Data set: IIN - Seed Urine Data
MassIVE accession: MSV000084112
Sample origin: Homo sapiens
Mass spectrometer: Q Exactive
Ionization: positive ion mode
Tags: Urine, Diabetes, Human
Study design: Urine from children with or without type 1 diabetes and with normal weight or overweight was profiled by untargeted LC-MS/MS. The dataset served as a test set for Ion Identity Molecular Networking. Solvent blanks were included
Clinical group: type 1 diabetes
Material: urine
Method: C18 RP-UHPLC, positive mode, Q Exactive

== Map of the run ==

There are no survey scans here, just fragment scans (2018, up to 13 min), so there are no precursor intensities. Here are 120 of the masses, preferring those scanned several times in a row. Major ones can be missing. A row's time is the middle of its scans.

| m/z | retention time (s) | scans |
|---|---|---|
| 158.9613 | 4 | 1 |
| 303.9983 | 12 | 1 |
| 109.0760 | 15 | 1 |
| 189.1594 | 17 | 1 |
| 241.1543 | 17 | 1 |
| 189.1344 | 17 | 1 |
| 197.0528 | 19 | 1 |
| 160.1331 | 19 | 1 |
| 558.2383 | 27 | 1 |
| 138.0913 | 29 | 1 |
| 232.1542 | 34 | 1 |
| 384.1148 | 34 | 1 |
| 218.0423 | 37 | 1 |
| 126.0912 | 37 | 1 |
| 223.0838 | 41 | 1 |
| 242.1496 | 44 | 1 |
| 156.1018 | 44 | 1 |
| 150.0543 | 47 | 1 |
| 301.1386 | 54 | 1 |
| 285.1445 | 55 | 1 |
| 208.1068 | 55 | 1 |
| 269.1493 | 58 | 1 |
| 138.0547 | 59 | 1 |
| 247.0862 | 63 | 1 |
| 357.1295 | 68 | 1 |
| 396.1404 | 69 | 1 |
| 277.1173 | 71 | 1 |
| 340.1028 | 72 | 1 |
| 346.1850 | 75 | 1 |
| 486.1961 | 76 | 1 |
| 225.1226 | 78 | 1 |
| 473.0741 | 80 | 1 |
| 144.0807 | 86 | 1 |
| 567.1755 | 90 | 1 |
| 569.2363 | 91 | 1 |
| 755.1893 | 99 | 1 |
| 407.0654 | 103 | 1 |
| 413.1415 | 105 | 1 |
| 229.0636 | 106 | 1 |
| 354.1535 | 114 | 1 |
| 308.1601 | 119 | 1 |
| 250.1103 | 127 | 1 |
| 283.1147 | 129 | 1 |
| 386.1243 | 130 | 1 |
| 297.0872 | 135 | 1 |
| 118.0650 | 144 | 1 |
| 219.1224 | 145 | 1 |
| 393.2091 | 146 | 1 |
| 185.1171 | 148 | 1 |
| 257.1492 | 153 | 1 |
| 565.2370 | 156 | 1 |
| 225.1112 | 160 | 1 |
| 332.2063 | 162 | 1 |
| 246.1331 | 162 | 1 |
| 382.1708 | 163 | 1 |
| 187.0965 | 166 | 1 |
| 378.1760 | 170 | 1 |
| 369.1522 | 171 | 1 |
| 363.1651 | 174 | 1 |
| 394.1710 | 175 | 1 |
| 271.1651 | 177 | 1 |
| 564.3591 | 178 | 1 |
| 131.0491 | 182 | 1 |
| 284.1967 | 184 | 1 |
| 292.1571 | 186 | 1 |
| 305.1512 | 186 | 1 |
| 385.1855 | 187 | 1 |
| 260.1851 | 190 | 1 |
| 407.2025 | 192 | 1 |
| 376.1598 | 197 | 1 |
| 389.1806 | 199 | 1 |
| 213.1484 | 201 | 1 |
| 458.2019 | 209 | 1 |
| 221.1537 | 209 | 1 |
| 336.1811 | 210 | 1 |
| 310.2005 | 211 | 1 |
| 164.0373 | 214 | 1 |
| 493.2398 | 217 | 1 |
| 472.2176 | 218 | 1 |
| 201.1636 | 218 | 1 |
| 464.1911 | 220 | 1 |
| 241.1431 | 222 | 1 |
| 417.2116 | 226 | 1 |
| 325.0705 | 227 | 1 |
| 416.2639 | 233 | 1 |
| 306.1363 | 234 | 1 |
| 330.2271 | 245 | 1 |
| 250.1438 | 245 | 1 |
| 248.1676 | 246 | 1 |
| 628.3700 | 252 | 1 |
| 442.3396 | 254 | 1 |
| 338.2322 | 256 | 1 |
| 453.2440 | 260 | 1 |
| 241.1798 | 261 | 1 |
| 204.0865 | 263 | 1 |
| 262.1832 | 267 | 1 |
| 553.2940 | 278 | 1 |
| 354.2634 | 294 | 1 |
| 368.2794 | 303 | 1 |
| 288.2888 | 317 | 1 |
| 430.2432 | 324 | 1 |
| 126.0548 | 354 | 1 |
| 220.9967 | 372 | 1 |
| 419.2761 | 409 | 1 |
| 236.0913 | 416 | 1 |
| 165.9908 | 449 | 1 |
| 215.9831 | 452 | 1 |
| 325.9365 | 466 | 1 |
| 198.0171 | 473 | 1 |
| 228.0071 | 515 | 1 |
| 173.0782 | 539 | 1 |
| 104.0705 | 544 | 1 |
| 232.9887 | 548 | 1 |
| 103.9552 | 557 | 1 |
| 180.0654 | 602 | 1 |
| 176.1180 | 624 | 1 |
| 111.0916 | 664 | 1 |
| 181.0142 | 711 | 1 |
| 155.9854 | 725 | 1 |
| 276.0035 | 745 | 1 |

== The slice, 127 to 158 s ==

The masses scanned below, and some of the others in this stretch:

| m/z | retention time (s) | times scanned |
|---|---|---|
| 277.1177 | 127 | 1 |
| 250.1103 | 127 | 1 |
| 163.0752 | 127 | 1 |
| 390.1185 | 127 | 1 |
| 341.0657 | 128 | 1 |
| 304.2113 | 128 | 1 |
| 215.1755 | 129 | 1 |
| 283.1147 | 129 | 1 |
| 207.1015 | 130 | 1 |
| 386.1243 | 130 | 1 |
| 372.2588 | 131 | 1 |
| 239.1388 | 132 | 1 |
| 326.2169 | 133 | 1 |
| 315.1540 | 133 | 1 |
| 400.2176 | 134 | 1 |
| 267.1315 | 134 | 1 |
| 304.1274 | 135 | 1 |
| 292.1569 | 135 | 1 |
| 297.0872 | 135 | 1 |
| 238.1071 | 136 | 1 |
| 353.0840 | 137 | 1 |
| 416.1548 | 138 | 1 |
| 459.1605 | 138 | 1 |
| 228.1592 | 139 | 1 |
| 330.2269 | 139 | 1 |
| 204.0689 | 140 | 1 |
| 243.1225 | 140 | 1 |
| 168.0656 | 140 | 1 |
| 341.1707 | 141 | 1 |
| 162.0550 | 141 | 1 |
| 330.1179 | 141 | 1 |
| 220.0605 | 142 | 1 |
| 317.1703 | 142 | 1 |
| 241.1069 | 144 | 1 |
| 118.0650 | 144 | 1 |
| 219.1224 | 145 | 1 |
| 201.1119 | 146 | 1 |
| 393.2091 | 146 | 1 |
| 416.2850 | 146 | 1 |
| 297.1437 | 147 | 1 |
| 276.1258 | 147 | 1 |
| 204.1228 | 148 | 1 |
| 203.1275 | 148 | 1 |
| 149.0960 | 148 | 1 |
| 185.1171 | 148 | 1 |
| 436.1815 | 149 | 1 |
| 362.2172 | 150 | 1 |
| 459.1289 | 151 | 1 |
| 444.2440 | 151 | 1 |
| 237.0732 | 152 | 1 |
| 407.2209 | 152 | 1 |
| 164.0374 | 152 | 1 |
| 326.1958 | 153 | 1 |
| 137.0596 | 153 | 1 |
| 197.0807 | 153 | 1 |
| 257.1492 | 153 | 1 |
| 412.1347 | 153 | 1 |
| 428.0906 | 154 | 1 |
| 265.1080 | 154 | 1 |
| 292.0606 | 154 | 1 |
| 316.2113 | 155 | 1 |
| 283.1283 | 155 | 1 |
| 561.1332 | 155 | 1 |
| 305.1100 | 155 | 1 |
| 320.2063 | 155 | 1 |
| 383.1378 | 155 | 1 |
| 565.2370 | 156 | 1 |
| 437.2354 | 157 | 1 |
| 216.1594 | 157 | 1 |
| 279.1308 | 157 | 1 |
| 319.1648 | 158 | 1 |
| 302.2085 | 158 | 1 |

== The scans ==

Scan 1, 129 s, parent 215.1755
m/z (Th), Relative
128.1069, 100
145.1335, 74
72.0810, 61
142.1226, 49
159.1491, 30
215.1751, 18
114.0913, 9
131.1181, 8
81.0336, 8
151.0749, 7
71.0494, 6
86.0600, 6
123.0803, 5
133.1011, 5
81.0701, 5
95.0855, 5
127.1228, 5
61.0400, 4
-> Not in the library, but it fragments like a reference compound (CCC(=O)NCCCCCNC(C)=O) offset by +14.0157 = +CH2. Likely C11H22N2O2, observed as [M+H]+. The scaffold is a hypothesis.
Annotated peaks:
  215.1751 precursor
  159.1491 C8H19N2O+ (loss of C3H4O)
  145.1335 C7H17N2O+ (loss of C4H6O)
  142.1226 C8H16NO+ (loss of C3H7NO)
  131.1181 C6H15N2O+ (loss of C5H8O)
  128.1069 C7H14NO+ (loss of C4H9NO)
  127.1228 C7H15N2+ (loss of C4H8O2)
  114.0913 C6H12NO+
  86.0600 C4H8NO+
  72.0810 C4H10N+
  71.0494 C4H7O+

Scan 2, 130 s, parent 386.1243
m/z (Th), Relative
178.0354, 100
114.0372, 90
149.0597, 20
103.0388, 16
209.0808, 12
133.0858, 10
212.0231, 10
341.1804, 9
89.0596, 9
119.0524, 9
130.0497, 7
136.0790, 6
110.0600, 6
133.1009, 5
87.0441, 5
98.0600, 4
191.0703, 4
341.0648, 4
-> Fragments with one fitting formula: 133.1009 C10H13+, 133.0858 C6H13O3+, 130.0497 C5H8NO3+, 110.0600 C6H8NO+, 103.0388 C4H7O3+, 89.0596 C4H9O2+. Ranked ion formulas (unconfirmed): C15H25NNaO7S+ 0.08. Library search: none.

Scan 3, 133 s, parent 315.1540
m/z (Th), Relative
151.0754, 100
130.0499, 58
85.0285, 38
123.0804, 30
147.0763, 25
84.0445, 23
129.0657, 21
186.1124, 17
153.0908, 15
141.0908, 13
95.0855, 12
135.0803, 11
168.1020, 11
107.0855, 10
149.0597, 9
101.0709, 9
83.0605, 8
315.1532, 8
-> Ion C14H23N2O6+, likely [M+H]+ of C14H22N2O6; structure open. Confidence 0.78. Class: Carboxylic acids and derivatives.
Annotated peaks:
  315.1532 precursor
  186.1124 C9H16NO3+
  168.1020 C9H14NO2+
  153.0908 C9H13O2+
  151.0754 C9H11O2+
  149.0597 C9H9O2+
  147.0763 C5H11N2O3+
  141.0908 C8H13O2+
  135.0803 C9H11O+
  130.0499 C5H8NO3+
  129.0657 C5H9N2O2+
  123.0804 C8H11O+
  107.0855 C8H11+
  101.0709 C4H9N2O+
  95.0855 C7H11+
  85.0285 C4H5O2+
  84.0445 C4H6NO+
  83.0605 C4H7N2+

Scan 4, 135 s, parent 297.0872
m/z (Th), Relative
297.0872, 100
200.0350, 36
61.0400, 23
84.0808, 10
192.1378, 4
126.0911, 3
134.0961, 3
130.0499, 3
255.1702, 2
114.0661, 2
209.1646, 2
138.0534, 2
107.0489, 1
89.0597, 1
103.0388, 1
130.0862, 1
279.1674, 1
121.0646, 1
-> Ion C11H18N2NaO4S+, likely [M+Na]+ of C11H18N2O4S; structure open. Confidence 0.90. Class: Carboxylic acids and derivatives. Another ion of the same compound would help confirm this.
Annotated peaks:
  297.0872 precursor
  200.0350 C6H11NNaO3S+ (loss of C5H7NO)
  138.0534 C5H9NNaO2+
  134.0961 C9H12N+
  130.0499 C5H8NO3+
  126.0911 C7H12NO+
  84.0808 C5H10N+

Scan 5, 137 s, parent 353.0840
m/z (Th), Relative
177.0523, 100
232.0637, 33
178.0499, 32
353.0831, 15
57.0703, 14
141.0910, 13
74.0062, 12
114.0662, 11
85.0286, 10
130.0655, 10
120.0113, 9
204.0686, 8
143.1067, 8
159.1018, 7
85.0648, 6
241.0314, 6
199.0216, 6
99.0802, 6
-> Ion C12H21N2O6S2+, likely [M+H]+ of C12H20N2O6S2; structure open. Confidence 0.85. Class: Carboxylic acids and derivatives. A better scan would help confirm this.
Annotated peaks:
  353.0831 precursor
  241.0314 C6H13N2O4S2+
  232.0637 C9H14NO4S+
  204.0686 C8H14NO3S+
  178.0499 C9H8NO3+
  177.0523 C6H13N2S2+
  159.1018 C8H15O3+
  143.1067 C8H15O2+
  141.0910 C8H13O2+
  130.0655 C9H8N+
  120.0113 C3H6NO2S+
  99.0802 C6H11O+
  85.0648 C5H9O+
  85.0286 C4H5O2+
  74.0062 C2H4NS+
  57.0703 C4H9+

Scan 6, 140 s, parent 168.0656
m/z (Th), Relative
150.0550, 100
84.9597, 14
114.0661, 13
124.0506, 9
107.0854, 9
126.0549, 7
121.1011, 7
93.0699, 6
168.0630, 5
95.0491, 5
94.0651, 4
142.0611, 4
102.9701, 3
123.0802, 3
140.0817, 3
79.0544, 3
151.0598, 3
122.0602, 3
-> Ion C8H10NO3+, likely [M+H]+ of C8H9NO3; structure open. Confidence 0.94.
Annotated peaks:
  150.0550 C8H8NO2+ (loss of H2O)
  126.0549 C6H8NO2+ (loss of C2H2O)
  95.0491 C6H7O+ (loss of C2H3NO2)
  94.0651 C6H8N+ (loss of C2H2O3)
  93.0699 C7H9+ (loss of CHNO3)

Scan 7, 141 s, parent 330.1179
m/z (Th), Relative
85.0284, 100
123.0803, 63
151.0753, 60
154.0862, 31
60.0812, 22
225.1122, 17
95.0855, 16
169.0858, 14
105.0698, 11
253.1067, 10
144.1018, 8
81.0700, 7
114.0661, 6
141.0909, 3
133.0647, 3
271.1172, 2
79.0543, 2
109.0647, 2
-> Best ion formula, uncertain: C14H20NO8+. Confidence 0.75.
Annotated peaks:
  253.1067 C13H17O5+ (loss of CH3NO3)
  225.1122 C12H17O4+
  169.0858 C9H13O3+
  154.0862 C8H12NO2+
  151.0753 C9H11O2+
  144.1018 C7H14NO2+
  123.0803 C8H11O+
  105.0698 C8H9+
  95.0855 C7H11+
  85.0284 C4H5O2+
  81.0700 C6H9+
  60.0812 C3H10N+

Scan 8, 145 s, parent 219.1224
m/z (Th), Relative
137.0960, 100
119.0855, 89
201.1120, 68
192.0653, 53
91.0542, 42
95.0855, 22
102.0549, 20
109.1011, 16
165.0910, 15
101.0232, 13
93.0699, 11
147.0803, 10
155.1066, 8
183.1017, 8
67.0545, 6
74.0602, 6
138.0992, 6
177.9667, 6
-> [M+H]+ of C10H18O5; a weak lead is 4-hydroxydecanedioic acid, O=C(O)CCCCCC(O)CCC(=O)O or something close to it. Confidence 0.67. Class: Hydroxy acids and derivatives.
Annotated peaks:
  201.1120 C10H17O4+ (loss of H2O)
  183.1017 C10H15O3+ (loss of 2 H2O)
  165.0910 C10H13O2+ (loss of 3 H2O)
  155.1066 C9H15O2+ (loss of CH2O2 + H2O)
  147.0803 C10H11O+
  137.0960 C9H13O+
  119.0855 C9H11+
  109.1011 C8H13+
  101.0232 C4H5O3+
  95.0855 C7H11+
  93.0699 C7H9+
  91.0542 C7H7+
  67.0545 C5H7+

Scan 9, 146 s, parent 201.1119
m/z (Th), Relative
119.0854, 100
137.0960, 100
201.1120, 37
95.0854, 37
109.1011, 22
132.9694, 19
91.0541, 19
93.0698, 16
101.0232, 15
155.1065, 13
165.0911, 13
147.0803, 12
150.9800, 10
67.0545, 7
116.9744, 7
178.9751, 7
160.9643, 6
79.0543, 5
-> Elutes with scan 8, and together they fit one molecule, C10H18O5, as [M+H]+ there and [M+H-H2O]+ here. So this ion is probably C10H17O4+.
Annotated peaks:
  201.1120 precursor
  165.0911 C10H13O2+ (loss of 2 H2O)
  155.1065 C9H15O2+ (loss of CH2O2)
  147.0803 C10H11O+ (loss of 3 H2O)
  137.0960 C9H13O+ (loss of CH2O2 + H2O)
  119.0854 C9H11+
  109.1011 C8H13+ (loss of C2H4O4)
  101.0232 C4H5O3+
  95.0854 C7H11+
  93.0698 C7H9+
  91.0541 C7H7+
  79.0543 C6H7+
  67.0545 C5H7+

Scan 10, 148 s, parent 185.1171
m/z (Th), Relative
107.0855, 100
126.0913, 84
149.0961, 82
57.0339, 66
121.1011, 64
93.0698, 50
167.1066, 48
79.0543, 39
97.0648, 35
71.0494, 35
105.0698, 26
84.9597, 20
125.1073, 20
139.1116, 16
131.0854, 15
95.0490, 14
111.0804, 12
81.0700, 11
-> Ion C10H17O3+, likely [M+H]+ of C10H16O3; structure open. Confidence 0.78.
Annotated peaks:
  167.1066 C10H15O2+ (loss of H2O)
  149.0961 C10H13O+ (loss of 2 H2O)
  139.1116 C9H15O+ (loss of CH2O2)
  131.0854 C10H11+ (loss of 3 H2O)
  121.1011 C9H13+ (loss of CH2O2 + H2O)
  111.0804 C7H11O+ (loss of C3H6O2)
  107.0855 C8H11+ (loss of C2H6O3)
  105.0698 C8H9+
  97.0648 C6H9O+ (loss of C4H8O2)
  95.0490 C6H7O+ (loss of C4H10O2)
  93.0698 C7H9+ (loss of C3H8O3)
  81.0700 C6H9+
  79.0543 C6H7+
  71.0494 C4H7O+
  57.0339 C3H5O+

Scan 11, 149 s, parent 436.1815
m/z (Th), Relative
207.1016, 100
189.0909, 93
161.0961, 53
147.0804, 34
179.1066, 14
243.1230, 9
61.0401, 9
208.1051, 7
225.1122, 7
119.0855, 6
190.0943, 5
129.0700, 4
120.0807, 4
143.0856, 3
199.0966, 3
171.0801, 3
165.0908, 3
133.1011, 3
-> Ion C18H30NO11+, likely [M+NH4]+ of C18H26O11; structure open. Confidence 0.99.
Annotated peaks:
  243.1230 C12H19O5+
  225.1122 C12H17O4+
  207.1016 C12H15O3+
  189.0909 C12H13O2+
  179.1066 C11H15O2+
  161.0961 C11H13O+
  147.0804 C10H11O+
  119.0855 C9H11+

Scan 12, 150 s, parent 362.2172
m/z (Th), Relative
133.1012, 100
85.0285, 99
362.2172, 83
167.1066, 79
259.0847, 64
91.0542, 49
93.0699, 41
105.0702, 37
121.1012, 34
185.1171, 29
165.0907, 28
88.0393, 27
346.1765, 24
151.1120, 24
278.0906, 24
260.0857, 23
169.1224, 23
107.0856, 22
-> Ion C17H32NO7+, likely [M+H]+ of C17H31NO7; structure open. A better scan would help confirm this. Confidence 0.91.
Annotated peaks:
  362.2172 precursor
  185.1171 C10H17O3+
  169.1224 C10H17O2+
  167.1066 C10H15O2+
  165.0907 C10H13O2+
  151.1120 C10H15O+
  133.1012 C10H13+
  121.1012 C9H13+
  107.0856 C8H11+
  105.0702 C8H9+
  93.0699 C7H9+
  91.0542 C7H7+
  88.0393 C3H6NO2+
  85.0285 C4H5O2+

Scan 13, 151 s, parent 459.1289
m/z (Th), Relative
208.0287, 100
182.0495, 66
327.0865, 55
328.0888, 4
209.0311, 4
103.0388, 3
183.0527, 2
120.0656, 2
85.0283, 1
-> Likely CSc1nc(NC(=O)NC(C(=O)O)C(C)O)c2ncn(C3OC(CO)C(O)C3O)c2n1 (C16H22N6O8S, [M+H]+). Confidence 0.74.
Annotated peaks:
  327.0865 C11H15N6O4S+ (*n1cnc2c(NC(=O)NC(C(=O)O)C(C)O)nc(SC)nc21)
  208.0287 C7H6N5OS+
  182.0495 C6H8N5S+
Ranked candidates for C16H22N6O8S [M+H]+:
  CSc1nc(NC(=O)NC(C(=O)O)C(C)O)c2ncn(C3OC(CO)C(O)C3O)c2n1: 0.74
  not listed: 0.26

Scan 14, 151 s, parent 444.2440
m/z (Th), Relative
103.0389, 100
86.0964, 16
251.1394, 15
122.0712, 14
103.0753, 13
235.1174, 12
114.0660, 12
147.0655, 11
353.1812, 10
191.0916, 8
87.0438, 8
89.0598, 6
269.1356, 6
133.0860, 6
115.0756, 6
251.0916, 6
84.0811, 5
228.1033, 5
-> Ion C18H38NO11+, likely [M+NH4]+ of C18H34O11; structure open. Confidence 0.90.
Annotated peaks:
  353.1812 C15H29O9+ (loss of C3H9NO2)
  235.1174 C10H19O6+
  191.0916 C8H15O5+
  147.0655 C6H11O4+
  133.0860 C6H13O3+
  115.0756 C6H11O2+
  103.0753 C5H11O2+
  103.0389 C4H7O3+
  89.0598 C4H9O2+
  87.0438 C4H7O2+
Ranked candidates for C18H34O11 [M+NH4]+:
  CCOC(=O)COCCOCCOCCOCCOCCOCCOCC(=O)O (in silico): 0.12
  COC(=O)COCCOCCOCCOCCOCCOCCOCC(=O)OC: 0.05
  COC(=O)CCOCCOCCOCCOCCOCCOCCOCC(=O)O: 0.05
  not listed: 0.78

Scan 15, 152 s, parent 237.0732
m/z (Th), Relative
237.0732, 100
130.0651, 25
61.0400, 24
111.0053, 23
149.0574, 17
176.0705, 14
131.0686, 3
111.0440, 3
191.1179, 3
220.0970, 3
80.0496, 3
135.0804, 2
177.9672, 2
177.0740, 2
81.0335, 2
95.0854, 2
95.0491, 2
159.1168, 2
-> Best ion formula, uncertain: C10H14NaO5+.

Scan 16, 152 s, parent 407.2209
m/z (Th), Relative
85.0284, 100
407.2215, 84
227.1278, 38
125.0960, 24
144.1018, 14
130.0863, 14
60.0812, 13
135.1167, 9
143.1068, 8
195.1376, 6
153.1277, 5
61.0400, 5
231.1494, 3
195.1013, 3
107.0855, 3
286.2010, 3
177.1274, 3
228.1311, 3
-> Ion C18H35N2O6S+, likely [M+H]+ of C18H34N2O6S; structure open. Confidence 0.90.
Annotated peaks:
  407.2215 precursor
  227.1278 C12H19O4+
  195.1376 C12H19O2+
  153.1277 C10H17O+
  144.1018 C7H14NO2+
  143.1068 C8H15O2+
  135.1167 C10H15+
  130.0863 C6H12NO2+
  125.0960 C8H13O+
  85.0284 C4H5O2+
  60.0812 C3H10N+
Ranked candidates for C18H34N2O6S [M+H]+:
  CCCCCC(CC(=O)OC(CC(=O)[O-])C[N+](C)(C)C)SCC(N)C(=O)O (in silico): 0.19
  not listed: 0.81

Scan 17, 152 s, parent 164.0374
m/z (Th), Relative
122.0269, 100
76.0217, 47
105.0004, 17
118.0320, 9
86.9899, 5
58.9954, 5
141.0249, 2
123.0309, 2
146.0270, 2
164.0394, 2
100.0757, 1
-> [M+H]+, C5H9NO3S, CC(=O)NC(CS)C(=O)O, N-acetyl-l-cysteine [level 2].
Annotated peaks:
  164.0394 precursor
  146.0270 C5H8NO2S+ (loss of H2O)
  122.0269 C3H8NO2S+ (loss of C2H2O)
  118.0320 C4H8NOS+ (loss of CH2O2)
  105.0004 C3H5O2S+ (loss of C2H5NO)
  86.9899 C3H3OS+ (loss of C2H7NO2)
  76.0217 C2H6NS+ (loss of C3H4O3)
  58.9954 C2H3S+

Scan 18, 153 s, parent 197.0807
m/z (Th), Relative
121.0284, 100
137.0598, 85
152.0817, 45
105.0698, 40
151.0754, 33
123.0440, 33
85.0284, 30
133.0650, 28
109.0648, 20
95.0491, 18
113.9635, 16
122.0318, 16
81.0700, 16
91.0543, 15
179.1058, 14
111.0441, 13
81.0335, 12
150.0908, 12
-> Precursor loses CH2O2 to 151.0754, C2H4O2 to 137.0598, CH2O2 + H2O to 133.0650. Fragments with one fitting formula: 152.0817 C7H10N3O+, 123.0440 C7H7O2+, 111.0441 C6H7O2+, 109.0648 C7H9O+, 105.0698 C8H9+, 95.0491 C6H7O+, 91.0543 C7H7+, 85.0284 C4H5O2+, 81.0700 C6H9+, 81.0335 C5H5O+. No formula scored well. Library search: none.

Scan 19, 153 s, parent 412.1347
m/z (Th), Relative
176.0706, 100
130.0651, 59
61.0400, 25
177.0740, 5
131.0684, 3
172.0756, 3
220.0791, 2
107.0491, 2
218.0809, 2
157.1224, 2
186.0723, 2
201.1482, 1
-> Ranked ion formulas (unconfirmed): C17H22N3O9+ 0.89. Top candidate: [M+H]+ of C17H21N3O9. If C17H22N3O9+: peaks explained: 176.0706 C10H10NO2+, 130.0651 C9H8N+. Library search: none.

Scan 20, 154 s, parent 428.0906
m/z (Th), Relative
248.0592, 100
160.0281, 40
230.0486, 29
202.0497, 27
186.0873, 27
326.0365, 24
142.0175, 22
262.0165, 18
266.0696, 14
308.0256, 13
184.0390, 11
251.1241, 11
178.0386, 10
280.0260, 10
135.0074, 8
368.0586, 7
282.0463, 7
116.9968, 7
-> Reads as calcium adduct ion (CaC16H24N2O7S+). Confidence 0.58.

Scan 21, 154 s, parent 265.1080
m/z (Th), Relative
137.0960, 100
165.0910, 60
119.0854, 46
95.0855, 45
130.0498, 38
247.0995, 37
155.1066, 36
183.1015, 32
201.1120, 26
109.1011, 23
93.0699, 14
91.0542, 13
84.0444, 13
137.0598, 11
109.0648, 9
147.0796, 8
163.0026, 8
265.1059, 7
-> Fragments with one fitting formula: 155.1066 C9H15O2+, 137.0960 C9H13O+, 130.0498 C5H8NO3+, 119.0854 C9H11+, 109.1011 C8H13+, 109.0648 C7H9O+, 95.0855 C7H11+, 93.0699 C7H9+, 91.0542 C7H7+, 84.0444 C4H6NO+. No formula scored well. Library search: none.

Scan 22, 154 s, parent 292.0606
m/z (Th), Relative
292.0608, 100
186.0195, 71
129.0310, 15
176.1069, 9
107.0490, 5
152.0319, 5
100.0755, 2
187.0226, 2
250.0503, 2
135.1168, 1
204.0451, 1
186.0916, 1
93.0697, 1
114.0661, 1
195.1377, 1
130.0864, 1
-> Best ion formula, uncertain: C12H15NNaO4S+. Confidence 0.51.
Annotated peaks:
  292.0608 precursor
  186.0195 C5H9NNaO3S+
  176.1069 C11H14NO+
  152.0319 C5H7NNaO3+
  129.0310 C7H6NaO+
  107.0490 C7H7O+

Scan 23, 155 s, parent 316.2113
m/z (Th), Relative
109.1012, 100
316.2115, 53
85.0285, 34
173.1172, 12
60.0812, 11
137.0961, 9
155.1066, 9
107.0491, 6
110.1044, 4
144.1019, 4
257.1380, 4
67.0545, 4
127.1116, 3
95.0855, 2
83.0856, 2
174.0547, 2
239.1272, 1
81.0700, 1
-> Tentatively the lipid CAR 9:1;O (C16H29NO5, [M+H]+). Confidence 0.69.
Annotated peaks:
  316.2115 precursor
  173.1172 C9H17O3+
  155.1066 C9H15O2+
  144.1019 C7H14NO2+
  137.0961 C9H13O+
  109.1012 C8H13+
  107.0491 C7H7O+
  85.0285 C4H5O2+
  60.0812 C3H10N+

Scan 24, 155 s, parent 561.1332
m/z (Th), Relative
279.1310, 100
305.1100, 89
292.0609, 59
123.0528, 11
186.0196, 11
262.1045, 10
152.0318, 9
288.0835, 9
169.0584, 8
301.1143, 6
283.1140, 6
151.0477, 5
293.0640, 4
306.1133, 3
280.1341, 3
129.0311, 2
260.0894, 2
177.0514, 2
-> Best ion formula, uncertain: C24H30N2NaO8S2+. Another ion of the same compound would help confirm this. Confidence 0.62.
Annotated peaks:
  279.1310 C12H20N2NaO4+
  262.1045 C12H17NNaO4+
  186.0196 C5H9NNaO3S+
  169.0584 C5H10N2NaO3+
  152.0318 C5H7NNaO3+
  151.0477 C5H8N2NaO2+
  123.0528 C4H8N2NaO+

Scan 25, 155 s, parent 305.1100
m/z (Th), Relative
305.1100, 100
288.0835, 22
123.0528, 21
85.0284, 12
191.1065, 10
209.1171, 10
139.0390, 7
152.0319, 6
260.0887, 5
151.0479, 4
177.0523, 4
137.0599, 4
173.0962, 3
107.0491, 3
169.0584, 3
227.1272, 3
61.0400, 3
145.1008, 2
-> Ion C13H18N2NaO5+, likely [M+Na]+ of C13H18N2O5; structure open. Confidence 0.76. Class: Carboxylic acids and derivatives.
Annotated peaks:
  305.1100 precursor
  288.0835 C13H15NNaO5+ (loss of NH3)
  260.0887 C12H15NNaO4+ (loss of CH3NO)
  209.1171 C12H17O3+ (loss of CHN2NaO2)
  191.1065 C12H15O2+
  177.0523 C8H10NaO3+
  173.0962 C12H13O+
  169.0584 C5H10N2NaO3+
  152.0319 C5H7NNaO3+
  151.0479 C5H8N2NaO2+
  145.1008 C11H13+
  139.0390 C7H7O3+
  137.0599 C8H9O2+
  123.0528 C4H8N2NaO+
  107.0491 C7H7O+
  85.0284 C4H5O2+

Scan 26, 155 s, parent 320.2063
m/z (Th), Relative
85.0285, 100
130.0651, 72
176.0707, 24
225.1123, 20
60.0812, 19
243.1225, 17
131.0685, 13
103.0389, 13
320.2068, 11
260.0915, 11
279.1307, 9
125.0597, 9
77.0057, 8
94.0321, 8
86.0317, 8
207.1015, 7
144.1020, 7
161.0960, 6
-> Lipid: CAR 8:0;O2 (C15H29NO6, [M+H]+).
Annotated peaks:
  320.2068 precursor
  243.1225 C12H19O5+
  225.1123 C12H17O4+
  207.1015 C12H15O3+
  176.0707 C10H10NO2+
  161.0960 C11H13O+
  144.1020 C7H14NO2+
  130.0651 C9H8N+
  125.0597 C7H9O2+
  103.0389 C4H7O3+
  85.0285 C4H5O2+
  60.0812 C3H10N+

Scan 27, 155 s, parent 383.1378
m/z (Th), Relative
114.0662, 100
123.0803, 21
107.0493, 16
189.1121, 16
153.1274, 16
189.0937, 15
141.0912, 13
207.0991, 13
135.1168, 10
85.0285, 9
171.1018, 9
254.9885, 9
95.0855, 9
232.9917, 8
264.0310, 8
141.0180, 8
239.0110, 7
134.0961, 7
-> Fragments with one fitting formula: 171.1018 C9H15O3+, 153.1274 C10H17O+, 141.0912 C8H13O2+, 135.1168 C10H15+, 134.0961 C9H12N+, 123.0803 C8H11O+, 114.0662 C4H8N3O+, 107.0493 C7H7O+, 95.0855 C7H11+, 85.0285 C4H5O2+. Ranked ion formulas (unconfirmed): C16H23N4O5S+ 0.23. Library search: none.

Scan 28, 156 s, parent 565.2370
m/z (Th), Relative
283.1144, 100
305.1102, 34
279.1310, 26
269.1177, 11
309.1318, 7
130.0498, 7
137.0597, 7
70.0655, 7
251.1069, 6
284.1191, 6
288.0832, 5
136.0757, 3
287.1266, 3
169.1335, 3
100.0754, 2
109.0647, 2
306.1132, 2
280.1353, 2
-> Fragments with one fitting formula: 130.0498 C5H8NO3+, 70.0655 C4H8N+. No formula scored well. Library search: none.

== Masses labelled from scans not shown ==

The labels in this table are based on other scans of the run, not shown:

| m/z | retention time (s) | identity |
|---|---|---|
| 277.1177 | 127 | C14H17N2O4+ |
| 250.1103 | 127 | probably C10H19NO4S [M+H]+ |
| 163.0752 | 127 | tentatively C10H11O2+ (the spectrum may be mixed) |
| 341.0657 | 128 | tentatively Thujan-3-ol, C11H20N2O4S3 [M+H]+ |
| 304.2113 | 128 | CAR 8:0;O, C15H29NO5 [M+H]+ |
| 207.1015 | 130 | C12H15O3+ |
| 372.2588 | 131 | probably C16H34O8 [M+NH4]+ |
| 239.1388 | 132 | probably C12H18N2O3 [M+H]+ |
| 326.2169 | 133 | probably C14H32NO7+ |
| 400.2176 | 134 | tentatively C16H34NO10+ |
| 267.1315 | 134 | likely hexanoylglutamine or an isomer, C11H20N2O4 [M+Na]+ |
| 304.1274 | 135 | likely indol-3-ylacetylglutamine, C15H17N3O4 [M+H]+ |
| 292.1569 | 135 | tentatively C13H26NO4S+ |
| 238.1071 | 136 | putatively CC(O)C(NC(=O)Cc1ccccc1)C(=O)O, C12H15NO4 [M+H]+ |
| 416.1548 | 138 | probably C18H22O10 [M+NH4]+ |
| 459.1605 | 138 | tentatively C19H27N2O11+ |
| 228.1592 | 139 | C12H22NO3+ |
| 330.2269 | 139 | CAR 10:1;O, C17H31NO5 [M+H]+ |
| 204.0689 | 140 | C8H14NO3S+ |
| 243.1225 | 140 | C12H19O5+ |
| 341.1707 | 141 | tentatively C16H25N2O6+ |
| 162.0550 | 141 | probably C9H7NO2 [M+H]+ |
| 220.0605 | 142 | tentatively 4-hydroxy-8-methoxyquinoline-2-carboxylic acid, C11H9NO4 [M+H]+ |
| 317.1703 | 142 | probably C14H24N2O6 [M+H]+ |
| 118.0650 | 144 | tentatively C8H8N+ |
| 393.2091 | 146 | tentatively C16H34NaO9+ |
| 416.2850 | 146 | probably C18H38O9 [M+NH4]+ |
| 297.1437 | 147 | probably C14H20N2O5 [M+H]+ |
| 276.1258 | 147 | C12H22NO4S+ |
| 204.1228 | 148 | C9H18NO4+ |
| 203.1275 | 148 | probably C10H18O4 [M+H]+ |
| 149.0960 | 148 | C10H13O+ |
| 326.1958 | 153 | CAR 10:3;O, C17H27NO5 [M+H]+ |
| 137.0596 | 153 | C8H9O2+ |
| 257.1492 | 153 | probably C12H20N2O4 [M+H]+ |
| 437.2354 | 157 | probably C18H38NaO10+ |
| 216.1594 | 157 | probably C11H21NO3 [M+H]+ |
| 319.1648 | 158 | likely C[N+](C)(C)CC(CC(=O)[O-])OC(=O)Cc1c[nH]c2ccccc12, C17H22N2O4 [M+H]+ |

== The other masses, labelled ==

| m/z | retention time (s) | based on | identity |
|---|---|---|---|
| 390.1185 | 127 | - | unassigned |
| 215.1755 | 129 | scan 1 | probably C11H22N2O2 [M+H]+ |
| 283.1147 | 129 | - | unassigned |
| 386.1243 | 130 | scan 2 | unassigned |
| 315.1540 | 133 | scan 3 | probably C14H22N2O6 [M+H]+ |
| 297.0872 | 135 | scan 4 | probably C11H18N2O4S [M+Na]+ |
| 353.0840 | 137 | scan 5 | probably C12H20N2O6S2 [M+H]+ |
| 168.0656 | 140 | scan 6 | probably C8H9NO3 [M+H]+ |
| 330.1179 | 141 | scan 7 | tentatively C14H20NO8+ |
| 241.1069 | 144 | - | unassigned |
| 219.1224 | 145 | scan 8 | tentatively 4-hydroxydecanedioic acid or an isomer, C10H18O5 [M+H]+ |
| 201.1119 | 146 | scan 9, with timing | probably [M+H-H2O]+ of the molecule that gives 219.1224 (tentatively 4-hydroxydecanedioic acid or an isomer) |
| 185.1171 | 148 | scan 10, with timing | probably [M+H-H2O]+ of the molecule that gives 203.1275 (C10H18O4) |
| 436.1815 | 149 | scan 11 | probably C18H26O11 [M+NH4]+ |
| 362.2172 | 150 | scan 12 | probably C17H31NO7 [M+H]+ |
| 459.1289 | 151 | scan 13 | likely CSc1nc(NC(=O)NC(C(=O)O)C(C)O)c2ncn(C3OC(CO)C(O)C3O)c2n1, C16H22N6O8S [M+H]+ |
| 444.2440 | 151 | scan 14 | probably C18H34O11 [M+NH4]+ |
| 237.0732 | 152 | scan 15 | tentatively C10H14NaO5+ |
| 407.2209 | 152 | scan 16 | probably C18H34N2O6S [M+H]+ |
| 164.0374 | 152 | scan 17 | putatively N-acetyl-l-cysteine, C5H9NO3S [M+H]+ |
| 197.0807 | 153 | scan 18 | unassigned |
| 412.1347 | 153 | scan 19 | unassigned |
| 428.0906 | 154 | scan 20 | probably a calcium adduct ion |
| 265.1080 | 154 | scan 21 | unassigned |
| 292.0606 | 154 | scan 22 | tentatively C12H15NNaO4S+ |
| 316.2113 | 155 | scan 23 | tentatively CAR 9:1;O, C16H29NO5 [M+H]+ |
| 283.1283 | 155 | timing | probably [M+H]+ of the molecule that gives 305.1100 (C13H18N2O5) |
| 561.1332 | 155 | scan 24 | tentatively C24H30N2NaO8S2+ |
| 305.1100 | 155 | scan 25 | probably C13H18N2O5 [M+Na]+ |
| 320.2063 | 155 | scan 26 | CAR 8:0;O2, C15H29NO6 [M+H]+ |
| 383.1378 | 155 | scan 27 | unassigned |
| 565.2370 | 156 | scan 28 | unassigned |
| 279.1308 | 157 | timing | probably [M+Na]+ of the molecule that gives 257.1492 (C12H20N2O4) |
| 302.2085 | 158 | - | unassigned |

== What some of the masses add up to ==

- At 145 s, 2 masses probably come from one molecule, tentatively 4-hydroxydecanedioic acid or an isomer (C10H18O5): 219.1224 [M+H]+ and 201.1119 [M+H-H2O]+.
- At 148 s, 2 masses probably come from one molecule, C10H18O4: 203.1275 [M+H]+ and 185.1171 [M+H-H2O]+.
- At 153 s, 2 masses probably come from one molecule, C12H20N2O4: 257.1492 [M+H]+ and 279.1308 [M+Na]+.
- At 155 s, 2 masses probably come from one molecule, C13H18N2O5: 305.1100 [M+Na]+ and 283.1283 [M+H]+.